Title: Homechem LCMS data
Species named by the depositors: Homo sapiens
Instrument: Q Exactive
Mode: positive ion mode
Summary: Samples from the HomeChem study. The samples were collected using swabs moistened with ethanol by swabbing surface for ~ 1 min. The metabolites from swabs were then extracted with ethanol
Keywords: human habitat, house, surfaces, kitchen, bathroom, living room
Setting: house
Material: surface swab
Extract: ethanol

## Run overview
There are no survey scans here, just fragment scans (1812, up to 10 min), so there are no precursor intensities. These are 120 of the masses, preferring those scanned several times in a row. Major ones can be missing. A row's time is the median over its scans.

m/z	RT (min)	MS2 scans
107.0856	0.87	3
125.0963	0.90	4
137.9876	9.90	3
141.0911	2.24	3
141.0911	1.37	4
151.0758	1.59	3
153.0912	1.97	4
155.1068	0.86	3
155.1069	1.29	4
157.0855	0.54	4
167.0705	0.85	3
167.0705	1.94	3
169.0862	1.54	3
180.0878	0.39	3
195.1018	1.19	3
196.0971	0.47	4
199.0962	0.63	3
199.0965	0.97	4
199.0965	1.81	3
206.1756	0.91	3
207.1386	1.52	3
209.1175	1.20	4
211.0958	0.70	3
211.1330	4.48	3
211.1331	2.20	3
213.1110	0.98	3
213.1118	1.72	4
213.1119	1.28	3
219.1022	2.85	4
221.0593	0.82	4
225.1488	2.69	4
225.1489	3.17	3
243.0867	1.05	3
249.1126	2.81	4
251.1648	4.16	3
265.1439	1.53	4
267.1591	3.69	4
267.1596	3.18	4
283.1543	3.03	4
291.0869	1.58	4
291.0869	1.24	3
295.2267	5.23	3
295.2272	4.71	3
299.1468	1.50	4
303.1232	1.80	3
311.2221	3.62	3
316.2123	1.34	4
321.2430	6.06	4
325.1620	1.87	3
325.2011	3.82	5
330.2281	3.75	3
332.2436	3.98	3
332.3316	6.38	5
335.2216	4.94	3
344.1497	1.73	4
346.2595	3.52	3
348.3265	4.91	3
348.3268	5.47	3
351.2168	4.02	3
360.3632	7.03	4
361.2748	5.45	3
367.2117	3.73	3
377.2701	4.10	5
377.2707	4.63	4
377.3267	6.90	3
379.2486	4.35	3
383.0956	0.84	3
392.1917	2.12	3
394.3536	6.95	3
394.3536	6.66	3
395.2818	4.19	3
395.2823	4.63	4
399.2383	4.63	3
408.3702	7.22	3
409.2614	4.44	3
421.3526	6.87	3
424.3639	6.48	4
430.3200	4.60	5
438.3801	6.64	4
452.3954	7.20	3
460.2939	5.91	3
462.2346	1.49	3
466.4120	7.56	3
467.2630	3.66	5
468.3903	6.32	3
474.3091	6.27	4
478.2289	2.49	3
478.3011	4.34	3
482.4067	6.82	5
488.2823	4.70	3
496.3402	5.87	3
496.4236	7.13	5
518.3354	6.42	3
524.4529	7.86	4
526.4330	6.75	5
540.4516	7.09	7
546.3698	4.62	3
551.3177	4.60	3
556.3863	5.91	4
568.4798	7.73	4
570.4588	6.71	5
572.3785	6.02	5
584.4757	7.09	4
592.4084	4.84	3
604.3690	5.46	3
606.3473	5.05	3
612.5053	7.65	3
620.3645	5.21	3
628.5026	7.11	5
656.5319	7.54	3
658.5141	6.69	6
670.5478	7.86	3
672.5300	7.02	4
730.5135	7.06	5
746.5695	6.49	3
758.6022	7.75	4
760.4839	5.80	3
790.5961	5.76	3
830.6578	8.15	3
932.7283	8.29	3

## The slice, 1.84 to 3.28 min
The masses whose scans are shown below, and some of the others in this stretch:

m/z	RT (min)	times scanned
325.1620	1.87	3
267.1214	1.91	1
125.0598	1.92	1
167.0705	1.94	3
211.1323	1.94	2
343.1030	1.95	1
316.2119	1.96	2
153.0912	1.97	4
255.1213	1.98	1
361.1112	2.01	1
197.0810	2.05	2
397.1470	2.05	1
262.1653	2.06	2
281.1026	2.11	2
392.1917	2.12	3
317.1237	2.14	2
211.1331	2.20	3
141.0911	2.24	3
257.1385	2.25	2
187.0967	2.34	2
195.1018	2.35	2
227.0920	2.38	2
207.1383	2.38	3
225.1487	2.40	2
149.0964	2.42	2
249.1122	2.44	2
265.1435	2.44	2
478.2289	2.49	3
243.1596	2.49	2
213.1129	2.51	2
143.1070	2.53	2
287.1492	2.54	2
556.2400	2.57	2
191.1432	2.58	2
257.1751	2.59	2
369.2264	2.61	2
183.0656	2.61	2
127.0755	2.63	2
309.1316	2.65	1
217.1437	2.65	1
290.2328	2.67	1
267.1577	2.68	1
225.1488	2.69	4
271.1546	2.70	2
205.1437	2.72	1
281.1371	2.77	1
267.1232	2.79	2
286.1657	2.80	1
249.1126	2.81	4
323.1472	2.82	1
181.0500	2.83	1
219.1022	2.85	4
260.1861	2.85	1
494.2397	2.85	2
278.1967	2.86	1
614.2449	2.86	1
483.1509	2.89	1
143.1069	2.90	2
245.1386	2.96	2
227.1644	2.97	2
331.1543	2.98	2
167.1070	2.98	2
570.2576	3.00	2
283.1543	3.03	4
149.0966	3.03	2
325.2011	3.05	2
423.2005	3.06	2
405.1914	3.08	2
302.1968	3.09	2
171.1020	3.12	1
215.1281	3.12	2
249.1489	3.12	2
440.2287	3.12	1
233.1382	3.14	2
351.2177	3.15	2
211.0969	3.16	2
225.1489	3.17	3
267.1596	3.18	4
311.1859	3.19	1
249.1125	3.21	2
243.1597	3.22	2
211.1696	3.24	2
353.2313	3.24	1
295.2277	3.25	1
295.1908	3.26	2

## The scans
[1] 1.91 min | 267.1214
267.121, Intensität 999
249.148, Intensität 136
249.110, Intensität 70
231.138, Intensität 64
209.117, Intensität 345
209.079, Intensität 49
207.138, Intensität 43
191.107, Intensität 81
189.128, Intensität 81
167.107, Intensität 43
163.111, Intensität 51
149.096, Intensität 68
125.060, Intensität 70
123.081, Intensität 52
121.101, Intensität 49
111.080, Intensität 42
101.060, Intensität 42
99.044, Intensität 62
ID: Likely formula C12H20O5 ([M+Na]+, ion C12H20NaO5+). Confidence 0.86.
Peak formulas, by exact mass:
267.121 C12H20NaO5+ (precursor)
249.110 C12H18NaO4+
209.117 C12H17O3+
209.079 C9H14NaO4+
191.107 C12H15O2+
167.107 C10H15O2+
163.111 C11H15O+
149.096 C10H13O+
125.060 C7H9O2+
123.081 C8H11O+
121.101 C9H13+
111.080 C7H11O+
101.060 C5H9O2+
99.044 C5H7O2+

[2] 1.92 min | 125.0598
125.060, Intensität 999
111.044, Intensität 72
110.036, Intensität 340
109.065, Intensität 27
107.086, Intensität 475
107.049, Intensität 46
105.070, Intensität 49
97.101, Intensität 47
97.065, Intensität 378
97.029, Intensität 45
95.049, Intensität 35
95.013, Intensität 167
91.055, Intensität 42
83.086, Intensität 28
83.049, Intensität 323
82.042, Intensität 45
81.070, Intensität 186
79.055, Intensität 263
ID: Likely formula C7H8O2 ([M+H]+, ion C7H9O2+). Confidence 0.95. Likely class: Phenols.
Structure candidates for C7H8O2 [M+H]+, most likely first:
12% Guaiacol, COc1ccccc1O
6% 3-methoxyphenol, COc1cccc(O)c1
6% 4-Methoxyphenol, COc1ccc(O)cc1
5% Methylhydroquinone, Cc1cc(O)ccc1O
71% none of these
Peak formulas, by exact mass:
125.060 C7H9O2+ (precursor)
111.044 C6H7O2+
110.036 C6H6O2+•
107.049 C7H7O+
97.065 C6H9O+
97.029 C5H5O2+
95.049 C6H7O+
95.013 C5H3O2+
83.049 C5H7O+
81.070 C6H9+
79.055 C6H7+

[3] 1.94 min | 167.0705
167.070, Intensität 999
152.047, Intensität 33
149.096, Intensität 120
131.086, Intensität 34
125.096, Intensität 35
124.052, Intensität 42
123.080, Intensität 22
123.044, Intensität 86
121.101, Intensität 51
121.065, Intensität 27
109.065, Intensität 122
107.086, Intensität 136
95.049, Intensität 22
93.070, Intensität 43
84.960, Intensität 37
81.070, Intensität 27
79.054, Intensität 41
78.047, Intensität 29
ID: Likely formula C9H10O3 ([M+H]+, ion C9H11O3+). Confidence 0.85.
Peak formulas, by exact mass:
167.070 C9H11O3+ (precursor)
152.047 C8H8O3+•
124.052 C7H8O2+•
123.080 C8H11O+
123.044 C7H7O2+
121.065 C8H9O+
109.065 C7H9O+
95.049 C6H7O+
93.070 C7H9+
81.070 C6H9+
79.054 C6H7+
78.047 C6H6+•

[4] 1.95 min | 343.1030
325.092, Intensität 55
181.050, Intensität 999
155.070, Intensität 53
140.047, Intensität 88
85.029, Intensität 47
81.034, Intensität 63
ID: [M+H-H2O]+ of C15H20O10; a weak lead is COc1cc(C(=O)OCC2OC(O)C(O)C(O)C2O)cc(OC)c1O or something close to it. Confidence 0.59.
Peak formulas, by exact mass:
325.092 C15H17O8+
181.050 C9H9O4+
155.070 C8H11O3+
85.029 C4H5O2+
81.034 C5H5O+

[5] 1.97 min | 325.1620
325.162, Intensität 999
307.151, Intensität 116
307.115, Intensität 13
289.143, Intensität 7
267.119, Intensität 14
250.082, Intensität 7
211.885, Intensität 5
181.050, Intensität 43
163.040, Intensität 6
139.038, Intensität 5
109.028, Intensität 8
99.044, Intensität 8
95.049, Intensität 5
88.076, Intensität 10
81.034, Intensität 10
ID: Likely formula C15H26O6 ([M+Na]+, ion C15H26NaO6+). Confidence 0.74.
Peak formulas, by exact mass:
325.162 C15H26NaO6+ (precursor)
307.151 C15H24NaO5+
163.040 C9H7O3+
109.028 C6H5O2+
99.044 C5H7O2+
95.049 C6H7O+
81.034 C5H5O+

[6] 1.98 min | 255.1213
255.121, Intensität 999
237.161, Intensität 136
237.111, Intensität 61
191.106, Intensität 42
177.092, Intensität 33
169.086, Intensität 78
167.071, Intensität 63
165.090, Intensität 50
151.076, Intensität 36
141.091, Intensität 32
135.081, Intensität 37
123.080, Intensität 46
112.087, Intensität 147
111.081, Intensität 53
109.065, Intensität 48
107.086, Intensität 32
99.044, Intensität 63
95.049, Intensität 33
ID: Likely formula C11H20O5 ([M+Na]+, ion C11H20NaO5+). This scan alone may not settle the call. Confidence 0.72.
Peak formulas, by exact mass:
255.121 C11H20NaO5+ (precursor)
177.092 C11H13O2+
169.086 C9H13O3+
167.071 C9H11O3+
165.090 C10H13O2+
151.076 C9H11O2+
141.091 C8H13O2+
123.080 C8H11O+
111.081 C7H11O+
109.065 C7H9O+
107.086 C8H11+
99.044 C5H7O2+
95.049 C6H7O+

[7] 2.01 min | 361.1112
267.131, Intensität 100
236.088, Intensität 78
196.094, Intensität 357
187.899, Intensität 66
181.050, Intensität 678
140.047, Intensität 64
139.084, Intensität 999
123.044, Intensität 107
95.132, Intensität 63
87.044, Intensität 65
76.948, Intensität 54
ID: Likely formula C15H20O10 ([M+H]+, ion C15H21O10+). Confidence 0.82.
Peak formulas, by exact mass:
181.050 C9H9O4+
123.044 C7H7O2+
87.044 C4H7O2+

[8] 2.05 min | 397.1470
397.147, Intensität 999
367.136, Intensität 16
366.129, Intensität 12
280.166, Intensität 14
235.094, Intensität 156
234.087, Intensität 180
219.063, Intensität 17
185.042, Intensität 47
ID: [M+Na]+ of C17H26O9; a weak lead is Dihydrosyringin, COc1cc(CCCO)cc(OC)c1OC1OC(CO)C(O)C(O)C1O or something close to it. Confidence 0.54. Likely class: Organooxygen compounds.
Peak formulas, by exact mass:
397.147 C17H26NaO9+ (precursor)
367.136 C16H24NaO8+
235.094 C11H16NaO4+
234.087 C11H15NaO4+•
219.063 C10H12NaO4+
185.042 C6H10NaO5+

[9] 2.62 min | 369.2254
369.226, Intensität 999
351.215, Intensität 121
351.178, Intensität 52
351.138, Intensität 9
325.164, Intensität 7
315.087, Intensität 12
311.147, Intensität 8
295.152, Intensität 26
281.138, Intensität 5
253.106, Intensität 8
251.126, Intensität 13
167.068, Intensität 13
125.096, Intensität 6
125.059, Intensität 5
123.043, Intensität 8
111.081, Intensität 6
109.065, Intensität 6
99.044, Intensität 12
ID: Best ion formula, uncertain: C18H34NaO6+. This scan alone may not settle the call. Confidence 0.85.
Peak formulas, by exact mass:
369.226 C18H34NaO6+ (precursor)
351.215 C18H32NaO5+
325.164 C15H26NaO6+
311.147 C14H24NaO6+
295.152 C14H24NaO5+
251.126 C12H20NaO4+
167.068 C7H12NaO3+
125.096 C8H13O+
125.059 C7H9O2+
111.081 C7H11O+
109.065 C7H9O+
99.044 C5H7O2+

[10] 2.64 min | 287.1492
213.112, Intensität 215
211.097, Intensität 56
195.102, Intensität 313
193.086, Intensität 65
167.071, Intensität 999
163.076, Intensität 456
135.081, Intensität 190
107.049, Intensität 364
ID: [M+H]+ of C14H22O6; best candidate, uncertain: COc1cc(CCCO)cc(OC)c1OC(CO)CO. Confidence 0.68. Likely class: Benzene and substituted derivatives.
Structure candidates for C14H22O6 [M+H]+, most likely first:
68% COc1cc(CCCO)cc(OC)c1OC(CO)CO
32% none of these
Peak formulas, by exact mass:
213.112 C11H17O4+
211.097 C11H15O4+
195.102 C11H15O3+
193.086 C11H13O3+
167.071 C9H11O3+
107.049 C7H7O+

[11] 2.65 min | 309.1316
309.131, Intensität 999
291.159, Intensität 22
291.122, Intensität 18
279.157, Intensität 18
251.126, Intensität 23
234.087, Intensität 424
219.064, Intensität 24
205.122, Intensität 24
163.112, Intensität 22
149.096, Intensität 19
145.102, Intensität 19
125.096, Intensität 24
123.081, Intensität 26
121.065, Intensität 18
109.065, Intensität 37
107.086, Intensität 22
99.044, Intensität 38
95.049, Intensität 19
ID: [M+Na]+ of C14H22O6; best candidate, uncertain: COc1cc(CCCO)cc(OC)c1OC(CO)CO. Confidence 0.52.
Structure candidates for C14H22O6 [M+Na]+, most likely first:
52% COc1cc(CCCO)cc(OC)c1OC(CO)CO
48% none of these
Peak formulas, by exact mass:
309.131 C14H22NaO6+ (precursor)
251.126 C12H20NaO4+
234.087 C11H15NaO4+•
219.064 C10H12NaO4+
205.122 C13H17O2+
163.112 C11H15O+
149.096 C10H13O+
145.102 C11H13+
125.096 C8H13O+
123.081 C8H11O+
121.065 C8H9O+
109.065 C7H9O+
107.086 C8H11+
99.044 C5H7O2+
95.049 C6H7O+

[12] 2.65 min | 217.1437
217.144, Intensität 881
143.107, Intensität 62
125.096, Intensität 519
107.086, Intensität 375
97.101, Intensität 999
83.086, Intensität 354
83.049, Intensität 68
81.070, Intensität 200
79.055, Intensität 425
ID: Tentatively the lipid MG 8:0;O (C11H22O5, [M+H-H2O]+). Confidence 0.70.
Peak formulas, by exact mass:
217.144 C11H21O4+ (precursor)
143.107 C8H15O2+
125.096 C8H13O+
107.086 C8H11+
97.101 C7H13+
83.086 C6H11+
83.049 C5H7O+
81.070 C6H9+
79.055 C6H7+

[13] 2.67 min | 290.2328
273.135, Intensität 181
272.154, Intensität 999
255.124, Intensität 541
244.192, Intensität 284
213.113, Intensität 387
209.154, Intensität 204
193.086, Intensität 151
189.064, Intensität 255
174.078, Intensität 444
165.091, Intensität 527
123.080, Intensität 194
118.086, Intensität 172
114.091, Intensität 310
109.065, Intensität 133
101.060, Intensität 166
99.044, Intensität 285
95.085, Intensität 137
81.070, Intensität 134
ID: Best ion formula, uncertain: C15H32NO4+. This scan alone may not settle the call.

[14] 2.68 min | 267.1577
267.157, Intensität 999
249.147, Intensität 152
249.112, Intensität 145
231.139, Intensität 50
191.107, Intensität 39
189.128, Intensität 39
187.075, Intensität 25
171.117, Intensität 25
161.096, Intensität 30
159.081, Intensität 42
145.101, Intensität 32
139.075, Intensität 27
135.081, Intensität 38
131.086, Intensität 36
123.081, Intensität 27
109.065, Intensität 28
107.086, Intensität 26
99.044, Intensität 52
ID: Best ion formula, uncertain: C13H24NaO4+. This scan alone may not settle the call. Confidence 0.86.
Structure candidates for C13H24O4 [M+Na]+, most likely first:
23% 6-(1-hydroxybutyl)-2,2,6-trimethyloxane-3-carboxylic acid, CCCC(O)C1(C)CCC(C(=O)O)C(C)(C)O1
8% CC(C)C(O)C1(C)CCC(C(=O)O)C(C)(C)O1
3% COC(=O)C1CCC(C)(C(C)(C)O)OC1(C)C
66% none of these
Peak formulas, by exact mass:
267.157 C13H24NaO4+ (precursor)
249.147 C13H22NaO3+
189.128 C13H17O+
171.117 C13H15+
161.096 C11H13O+
145.101 C11H13+
139.075 C8H11O2+
131.086 C10H11+
123.081 C8H11O+
109.065 C7H9O+
107.086 C8H11+
99.044 C5H7O2+

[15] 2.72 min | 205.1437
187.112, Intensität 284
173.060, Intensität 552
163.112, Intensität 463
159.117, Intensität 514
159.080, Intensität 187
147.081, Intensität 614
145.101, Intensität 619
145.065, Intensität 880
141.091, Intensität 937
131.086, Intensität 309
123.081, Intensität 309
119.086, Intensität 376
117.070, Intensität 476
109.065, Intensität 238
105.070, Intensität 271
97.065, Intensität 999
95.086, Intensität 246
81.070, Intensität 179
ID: Likely formula C10H20O4 ([M+H]+, ion C10H21O4+).

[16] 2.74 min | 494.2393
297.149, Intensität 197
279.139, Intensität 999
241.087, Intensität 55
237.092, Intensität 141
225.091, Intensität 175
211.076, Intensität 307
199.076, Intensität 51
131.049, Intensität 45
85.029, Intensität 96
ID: Likely formula C25H32O9 ([M+NH4]+, ion C25H36NO9+). Some main peaks are unassigned, so the spectrum may be mixed.

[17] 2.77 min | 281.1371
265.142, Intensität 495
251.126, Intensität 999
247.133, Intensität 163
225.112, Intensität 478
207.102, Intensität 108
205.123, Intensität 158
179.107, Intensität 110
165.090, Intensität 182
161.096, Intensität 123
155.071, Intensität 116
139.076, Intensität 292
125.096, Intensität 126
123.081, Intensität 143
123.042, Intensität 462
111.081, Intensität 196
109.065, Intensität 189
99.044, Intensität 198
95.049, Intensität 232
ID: Likely formula C13H22O5 ([M+Na]+, ion C13H22NaO5+). This scan alone may not settle the call. Confidence 0.74.
Peak formulas, by exact mass:
251.126 C12H20NaO4+
225.112 C12H17O4+
207.102 C12H15O3+
205.123 C13H17O2+
179.107 C11H15O2+
165.090 C10H13O2+
161.096 C11H13O+
155.071 C8H11O3+
139.076 C8H11O2+
125.096 C8H13O+
123.081 C8H11O+
123.042 C5H8NaO2+
111.081 C7H11O+
109.065 C7H9O+
99.044 C5H7O2+
95.049 C6H7O+

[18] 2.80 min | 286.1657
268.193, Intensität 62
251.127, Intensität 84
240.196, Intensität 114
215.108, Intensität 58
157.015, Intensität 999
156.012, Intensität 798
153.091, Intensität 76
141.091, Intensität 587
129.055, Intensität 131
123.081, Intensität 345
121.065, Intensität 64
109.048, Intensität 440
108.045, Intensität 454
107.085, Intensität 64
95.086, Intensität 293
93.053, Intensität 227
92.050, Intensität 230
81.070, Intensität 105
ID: Best ion formula, uncertain: C14H24NO5+.

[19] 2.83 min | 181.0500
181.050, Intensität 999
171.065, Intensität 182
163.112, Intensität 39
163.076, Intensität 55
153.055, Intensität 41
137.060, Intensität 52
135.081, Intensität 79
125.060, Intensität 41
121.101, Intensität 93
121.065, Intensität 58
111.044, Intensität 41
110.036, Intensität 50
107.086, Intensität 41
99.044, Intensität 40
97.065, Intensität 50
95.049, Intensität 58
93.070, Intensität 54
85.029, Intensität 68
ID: The ion is C9H9O4+. May be an in-source fragment. Confidence 1.00.
Peak formulas, by exact mass:
181.050 C9H9O4+ (precursor)
153.055 C8H9O3+
137.060 C8H9O2+
125.060 C7H9O2+
111.044 C6H7O2+
110.036 C6H6O2+•
99.044 C5H7O2+
97.065 C6H9O+
95.049 C6H7O+
93.070 C7H9+
85.029 C4H5O2+

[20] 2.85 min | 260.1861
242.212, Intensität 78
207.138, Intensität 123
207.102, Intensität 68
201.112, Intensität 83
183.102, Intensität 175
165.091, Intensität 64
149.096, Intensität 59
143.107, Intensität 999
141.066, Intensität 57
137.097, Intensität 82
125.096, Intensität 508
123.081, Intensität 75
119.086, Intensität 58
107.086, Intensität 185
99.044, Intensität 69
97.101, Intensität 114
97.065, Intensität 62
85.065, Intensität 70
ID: Likely formula C13H22O4 ([M+NH4]+, ion C13H26NO4+). Confidence 0.88.
Peak formulas, by exact mass:
207.138 C13H19O2+
201.112 C10H17O4+
183.102 C10H15O3+
165.091 C10H13O2+
149.096 C10H13O+
143.107 C8H15O2+
137.097 C9H13O+
125.096 C8H13O+
123.081 C8H11O+
119.086 C9H11+
107.086 C8H11+
99.044 C5H7O2+
97.101 C7H13+
97.065 C6H9O+
85.065 C5H9O+

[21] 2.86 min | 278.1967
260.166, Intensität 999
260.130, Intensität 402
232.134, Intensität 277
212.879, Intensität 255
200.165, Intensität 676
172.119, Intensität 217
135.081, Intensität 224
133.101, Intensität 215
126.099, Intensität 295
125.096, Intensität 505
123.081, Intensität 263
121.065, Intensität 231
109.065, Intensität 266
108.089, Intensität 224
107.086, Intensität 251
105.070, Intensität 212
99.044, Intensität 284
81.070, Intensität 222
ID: Best ion formula, uncertain: C13H28NO5+. This scan alone may not settle the call. Confidence 0.82.
Peak formulas, by exact mass:
200.165 C11H22NO2+
133.101 C10H13+
125.096 C8H13O+
123.081 C8H11O+
121.065 C8H9O+
109.065 C7H9O+
107.086 C8H11+
105.070 C8H9+
99.044 C5H7O2+
81.070 C6H9+

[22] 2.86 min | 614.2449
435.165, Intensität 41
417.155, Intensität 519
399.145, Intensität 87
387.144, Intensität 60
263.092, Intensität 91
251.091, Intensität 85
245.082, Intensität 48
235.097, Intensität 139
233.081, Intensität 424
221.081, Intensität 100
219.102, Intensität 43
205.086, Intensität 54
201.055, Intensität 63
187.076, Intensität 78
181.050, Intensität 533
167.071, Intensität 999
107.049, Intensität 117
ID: [M+NH4]+ of C28H36O14; a weak lead is COc1cc(C(=O)C2COC(c3cc(OC)c(OC4OC(CO)C(O)C(O)C4O)c(OC)c3)C2CO)cc(OC)c1O or something close to it. Confidence 0.52. Likely class: Lignan glycosides.
Peak formulas, by exact mass:
435.165 C22H27O9+
417.155 C22H25O8+
387.144 C21H23O7+
263.092 C14H15O5+
251.091 C13H15O5+
235.097 C13H15O4+
233.081 C13H13O4+
221.081 C12H13O4+
219.102 C13H15O3+
205.086 C12H13O3+
201.055 C12H9O3+
187.076 C12H11O2+
181.050 C9H9O4+
167.071 C9H11O3+
107.049 C7H7O+

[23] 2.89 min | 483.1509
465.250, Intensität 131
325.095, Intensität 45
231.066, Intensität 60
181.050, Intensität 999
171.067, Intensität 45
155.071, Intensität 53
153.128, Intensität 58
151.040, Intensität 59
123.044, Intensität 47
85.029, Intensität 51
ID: Likely formula C22H26O12 ([M+H]+, ion C22H27O12+). Confidence 0.98. Likely class: Tannins.
Structure candidates for C22H26O12 [M+H]+, most likely first:
13% 4-Hydroxy-2-methoxyphenol 1-O-(6-O-syringoyl)glucoside, COc1cc(O)ccc1OC1OC(COC(=O)c2cc(OC)c(O)c(OC)c2)C(O)C(O)C1O
11% COc1cc(OC2OC(COC(=O)c3cc(OC)c(O)c(OC)c3)C(O)C(O)C2O)ccc1O
76% none of these
Peak formulas, by exact mass:
231.066 C13H11O4+
181.050 C9H9O4+
155.071 C8H11O3+
153.128 C10H17O+
151.040 C8H7O3+
123.044 C7H7O2+
85.029 C4H5O2+

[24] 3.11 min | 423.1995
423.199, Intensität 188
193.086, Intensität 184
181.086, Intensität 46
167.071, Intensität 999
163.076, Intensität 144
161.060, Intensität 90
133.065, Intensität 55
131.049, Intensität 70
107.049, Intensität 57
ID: [M+H]+ of C22H30O8; best candidate, uncertain: 5,5'-Dimethoxysecoisolariciresinol, COc1cc(CC(CO)C(CO)Cc2cc(OC)c(O)c(OC)c2)cc(OC)c1O. Confidence 0.56. Likely class: Dibenzylbutane lignans.
Structure candidates for C22H30O8 [M+H]+, most likely first:
56% 5,5'-Dimethoxysecoisolariciresinol, COc1cc(CC(CO)C(CO)Cc2cc(OC)c(O)c(OC)c2)cc(OC)c1O
4% COc1cc(CC(O)C(O)CC(O)CCc2cc(OC)c(O)c(OC)c2)ccc1O
40% none of these
Peak formulas, by exact mass:
423.199 C22H31O8+ (precursor)
193.086 C11H13O3+
181.086 C10H13O3+
167.071 C9H11O3+
163.076 C10H11O2+
161.060 C10H9O2+
133.065 C9H9O+
131.049 C9H7O+
107.049 C7H7O+

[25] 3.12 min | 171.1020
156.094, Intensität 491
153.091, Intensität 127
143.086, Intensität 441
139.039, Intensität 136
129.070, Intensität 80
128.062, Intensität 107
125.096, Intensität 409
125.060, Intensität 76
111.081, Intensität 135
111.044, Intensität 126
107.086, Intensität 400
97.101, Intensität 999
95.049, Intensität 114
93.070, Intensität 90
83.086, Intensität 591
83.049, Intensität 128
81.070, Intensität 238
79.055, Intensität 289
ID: Likely formula C9H14O3 ([M+H]+, ion C9H15O3+). Confidence 0.76.
Peak formulas, by exact mass:
153.091 C9H13O2+
125.096 C8H13O+
125.060 C7H9O2+
111.081 C7H11O+
111.044 C6H7O2+
107.086 C8H11+
97.101 C7H13+
95.049 C6H7O+
93.070 C7H9+
83.086 C6H11+
83.049 C5H7O+
81.070 C6H9+
79.055 C6H7+

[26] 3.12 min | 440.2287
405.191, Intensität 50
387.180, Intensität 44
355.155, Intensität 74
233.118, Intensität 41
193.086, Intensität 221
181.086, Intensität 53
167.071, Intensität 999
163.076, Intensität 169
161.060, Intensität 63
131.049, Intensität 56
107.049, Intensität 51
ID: Elutes with scan 24, and the two masses fit one molecule, C22H30O8, as [M+H]+ there and [M+NH4]+ here. [M+NH4]+ of C22H30O8; best candidate, uncertain: 5,5'-Dimethoxysecoisolariciresinol, COc1cc(CC(CO)C(CO)Cc2cc(OC)c(O)c(OC)c2)cc(OC)c1O. Confidence 0.54. Likely class: Dibenzylbutane lignans.
Structure candidates for C22H30O8 [M+NH4]+, most likely first:
54% 5,5'-Dimethoxysecoisolariciresinol, COc1cc(CC(CO)C(CO)Cc2cc(OC)c(O)c(OC)c2)cc(OC)c1O
46% none of these
Peak formulas, by exact mass:
405.191 C22H29O7+
387.180 C22H27O6+
355.155 C21H23O5+
233.118 C14H17O3+
193.086 C11H13O3+
181.086 C10H13O3+
167.071 C9H11O3+
163.076 C10H11O2+
161.060 C10H9O2+
131.049 C9H7O+
107.049 C7H7O+

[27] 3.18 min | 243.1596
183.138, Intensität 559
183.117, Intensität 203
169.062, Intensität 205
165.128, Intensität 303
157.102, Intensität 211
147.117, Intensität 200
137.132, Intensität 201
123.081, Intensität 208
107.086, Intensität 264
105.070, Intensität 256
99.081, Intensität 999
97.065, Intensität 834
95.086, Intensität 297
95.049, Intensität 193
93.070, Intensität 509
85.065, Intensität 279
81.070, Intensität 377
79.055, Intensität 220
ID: Likely formula C13H22O4 ([M+H]+, ion C13H23O4+). Confidence 0.88.
Peak formulas, by exact mass:
183.138 C11H19O2+
165.128 C11H17O+
157.102 C12H13+
147.117 C11H15+
137.132 C10H17+
123.081 C8H11O+
107.086 C8H11+
105.070 C8H9+
99.081 C6H11O+
97.065 C6H9O+
95.086 C7H11+
95.049 C6H7O+
93.070 C7H9+
85.065 C5H9O+
81.070 C6H9+
79.055 C6H7+

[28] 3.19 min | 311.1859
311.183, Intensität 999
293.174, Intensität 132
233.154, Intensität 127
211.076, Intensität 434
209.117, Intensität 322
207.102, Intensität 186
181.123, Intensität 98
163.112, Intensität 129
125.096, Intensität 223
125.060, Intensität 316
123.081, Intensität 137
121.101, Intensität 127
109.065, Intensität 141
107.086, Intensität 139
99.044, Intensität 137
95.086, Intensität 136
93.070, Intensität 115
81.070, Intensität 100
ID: Probably not a sample metabolite as such: calcium adduct ion, CaC11H31N2O5+. Confidence 0.59.

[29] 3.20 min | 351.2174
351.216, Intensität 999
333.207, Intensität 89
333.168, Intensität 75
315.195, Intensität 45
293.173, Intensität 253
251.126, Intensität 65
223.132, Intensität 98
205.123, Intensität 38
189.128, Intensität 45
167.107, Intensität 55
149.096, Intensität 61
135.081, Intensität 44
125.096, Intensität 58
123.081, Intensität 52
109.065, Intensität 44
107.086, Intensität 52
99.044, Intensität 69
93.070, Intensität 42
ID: The ion is C20H31O5+. Confidence 1.00.
Peak formulas, by exact mass:
351.216 C20H31O5+ (precursor)
333.207 C20H29O4+
315.195 C20H27O3+
205.123 C13H17O2+
189.128 C13H17O+
167.107 C10H15O2+
149.096 C10H13O+
125.096 C8H13O+
123.081 C8H11O+
109.065 C7H9O+
107.086 C8H11+
99.044 C5H7O2+
93.070 C7H9+

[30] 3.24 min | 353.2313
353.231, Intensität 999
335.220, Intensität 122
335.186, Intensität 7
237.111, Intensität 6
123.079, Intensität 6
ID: Best ion formula, uncertain: C18H34NaO5+. This scan alone may not settle the call. Confidence 0.88.
Peak formulas, by exact mass:
353.231 C18H34NaO5+ (precursor)
335.220 C18H32NaO4+
237.111 C11H18NaO4+
123.079 C6H12NaO+

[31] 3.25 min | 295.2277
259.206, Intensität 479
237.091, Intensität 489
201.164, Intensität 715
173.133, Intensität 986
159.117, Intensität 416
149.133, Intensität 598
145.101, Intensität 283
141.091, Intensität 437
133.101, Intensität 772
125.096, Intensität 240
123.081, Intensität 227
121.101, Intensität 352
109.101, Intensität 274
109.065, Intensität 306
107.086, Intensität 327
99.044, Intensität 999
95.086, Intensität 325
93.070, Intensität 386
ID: Likely formula C18H30O3 ([M+H]+, ion C18H31O3+). Confidence 0.89.
Peak formulas, by exact mass:
259.206 C18H27O+
201.164 C15H21+
159.117 C12H15+
149.133 C11H17+
145.101 C11H13+
141.091 C8H13O2+
133.101 C10H13+
125.096 C8H13O+
123.081 C8H11O+
121.101 C9H13+
109.101 C8H13+
109.065 C7H9O+
107.086 C8H11+
99.044 C5H7O2+
95.086 C7H11+
93.070 C7H9+

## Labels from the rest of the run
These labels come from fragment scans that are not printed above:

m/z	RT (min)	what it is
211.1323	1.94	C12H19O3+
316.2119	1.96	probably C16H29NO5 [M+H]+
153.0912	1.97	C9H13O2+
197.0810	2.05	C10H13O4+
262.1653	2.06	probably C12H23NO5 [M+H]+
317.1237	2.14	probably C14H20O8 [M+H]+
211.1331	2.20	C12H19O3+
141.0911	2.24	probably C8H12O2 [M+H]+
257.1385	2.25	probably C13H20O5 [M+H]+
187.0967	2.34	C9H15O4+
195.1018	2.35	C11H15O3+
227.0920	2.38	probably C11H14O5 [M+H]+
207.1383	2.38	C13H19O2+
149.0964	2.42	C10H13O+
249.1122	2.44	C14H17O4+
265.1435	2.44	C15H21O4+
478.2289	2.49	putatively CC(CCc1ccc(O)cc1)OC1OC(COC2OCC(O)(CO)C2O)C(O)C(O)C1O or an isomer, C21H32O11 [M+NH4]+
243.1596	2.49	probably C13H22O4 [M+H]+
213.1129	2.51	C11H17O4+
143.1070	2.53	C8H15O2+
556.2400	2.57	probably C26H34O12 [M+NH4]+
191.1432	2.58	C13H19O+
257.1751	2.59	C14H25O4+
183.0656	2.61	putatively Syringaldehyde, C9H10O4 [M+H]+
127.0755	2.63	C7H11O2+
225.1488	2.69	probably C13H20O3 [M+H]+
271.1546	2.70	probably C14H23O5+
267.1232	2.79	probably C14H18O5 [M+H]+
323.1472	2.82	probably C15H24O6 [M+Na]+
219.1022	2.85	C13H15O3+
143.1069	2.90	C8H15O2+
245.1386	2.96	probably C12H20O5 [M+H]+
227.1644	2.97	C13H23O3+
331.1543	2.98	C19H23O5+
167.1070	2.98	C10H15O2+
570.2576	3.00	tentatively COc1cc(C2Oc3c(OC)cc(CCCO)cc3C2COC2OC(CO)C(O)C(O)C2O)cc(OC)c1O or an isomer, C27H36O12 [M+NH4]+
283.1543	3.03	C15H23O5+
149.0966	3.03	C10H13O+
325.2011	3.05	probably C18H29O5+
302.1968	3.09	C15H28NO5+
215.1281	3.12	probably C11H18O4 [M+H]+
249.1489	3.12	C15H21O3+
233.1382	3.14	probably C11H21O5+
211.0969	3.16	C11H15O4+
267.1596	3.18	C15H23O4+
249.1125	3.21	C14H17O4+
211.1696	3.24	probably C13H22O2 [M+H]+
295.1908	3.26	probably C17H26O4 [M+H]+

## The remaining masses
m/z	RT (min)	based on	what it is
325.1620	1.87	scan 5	probably C15H26O6 [M+Na]+
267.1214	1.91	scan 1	probably C12H20O5 [M+Na]+
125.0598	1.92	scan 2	probably C7H8O2 [M+H]+
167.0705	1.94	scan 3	probably C9H10O3 [M+H]+
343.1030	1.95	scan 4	tentatively COc1cc(C(=O)OCC2OC(O)C(O)C(O)C2O)cc(OC)c1O or an isomer, C15H20O10 [M+H-H2O]+
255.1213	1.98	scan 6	probably C11H20O5 [M+Na]+
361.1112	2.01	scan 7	probably C15H20O10 [M+H]+
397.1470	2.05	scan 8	tentatively Dihydrosyringin or an isomer, C17H26O9 [M+Na]+
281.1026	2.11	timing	probably [M+H-2H2O]+ of the molecule that gives 317.1237 (C14H20O8)
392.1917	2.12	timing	probably [M+NH4]+ of the molecule that gives 397.1470 (tentatively Dihydrosyringin or an isomer)
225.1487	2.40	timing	probably [M+H-H2O]+ of the molecule that gives 243.1596 (C13H22O4)
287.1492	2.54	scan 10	tentatively COc1cc(CCCO)cc(OC)c1OC(CO)CO, C14H22O6 [M+H]+
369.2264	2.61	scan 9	tentatively C18H34NaO6+
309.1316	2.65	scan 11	tentatively COc1cc(CCCO)cc(OC)c1OC(CO)CO, C14H22O6 [M+Na]+
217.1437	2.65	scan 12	tentatively MG 8:0;O, C11H22O5 [M+H-H2O]+
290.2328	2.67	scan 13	tentatively C15H32NO4+
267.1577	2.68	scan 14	tentatively C13H24NaO4+
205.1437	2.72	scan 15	probably C10H20O4 [M+H]+
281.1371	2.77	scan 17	probably C13H22O5 [M+Na]+
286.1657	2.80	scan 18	tentatively C14H24NO5+
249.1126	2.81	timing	probably [M+H-H2O]+ of the molecule that gives 267.1232 (C14H18O5)
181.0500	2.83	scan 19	C9H9O4+
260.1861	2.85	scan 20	probably C13H22O4 [M+NH4]+
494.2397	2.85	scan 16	probably C25H32O9 [M+NH4]+ (the spectrum may be mixed)
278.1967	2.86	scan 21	tentatively C13H28NO5+
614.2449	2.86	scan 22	tentatively COc1cc(C(=O)C2COC(c3cc(OC)c(OC4OC(CO)C(O)C(O)C4O)c(OC)c3)C2CO)cc(OC)c1O or an isomer, C28H36O14 [M+NH4]+
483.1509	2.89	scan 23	probably C22H26O12 [M+H]+
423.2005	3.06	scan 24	tentatively 5,5'-Dimethoxysecoisolariciresinol, C22H30O8 [M+H]+
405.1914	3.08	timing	probably [M+H-H2O]+ of the molecule that gives 423.2005 (tentatively 5,5'-Dimethoxysecoisolariciresinol)
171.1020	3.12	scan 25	probably C9H14O3 [M+H]+
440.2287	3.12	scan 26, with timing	probably [M+NH4]+ of the molecule that gives 423.2005 (tentatively 5,5'-Dimethoxysecoisolariciresinol)
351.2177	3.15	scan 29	C20H31O5+
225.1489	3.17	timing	probably [M+H-H2O]+ of the molecule that gives 243.1597 (C13H22O4)
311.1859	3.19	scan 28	probably a calcium adduct ion
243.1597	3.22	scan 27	probably C13H22O4 [M+H]+
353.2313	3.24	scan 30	tentatively C18H34NaO5+
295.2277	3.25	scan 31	probably C18H30O3 [M+H]+

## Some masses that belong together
- At 2.05 min, 2 masses probably come from one molecule, tentatively Dihydrosyringin or an isomer (C17H26O9): 397.1470 [M+Na]+ and 392.1917 [M+NH4]+.
- At 2.14 min, 2 masses probably come from one molecule, C14H20O8: 317.1237 [M+H]+ and 281.1026 [M+H-2H2O]+.
- At 2.49 min, 2 masses probably come from one molecule, C13H22O4: 243.1596 [M+H]+ and 225.1487 [M+H-H2O]+.
- At 2.79 min, 2 masses probably come from one molecule, C14H18O5: 267.1232 [M+H]+ and 249.1126 [M+H-H2O]+.
- At 3.06 min, 3 masses probably come from one molecule, tentatively 5,5'-Dimethoxysecoisolariciresinol (C22H30O8): 423.2005 [M+H]+, 440.2287 [M+NH4]+ and 405.1914 [M+H-H2O]+.
- At 3.22 min, 2 masses probably come from one molecule, C13H22O4: 243.1597 [M+H]+ and 225.1489 [M+H-H2O]+.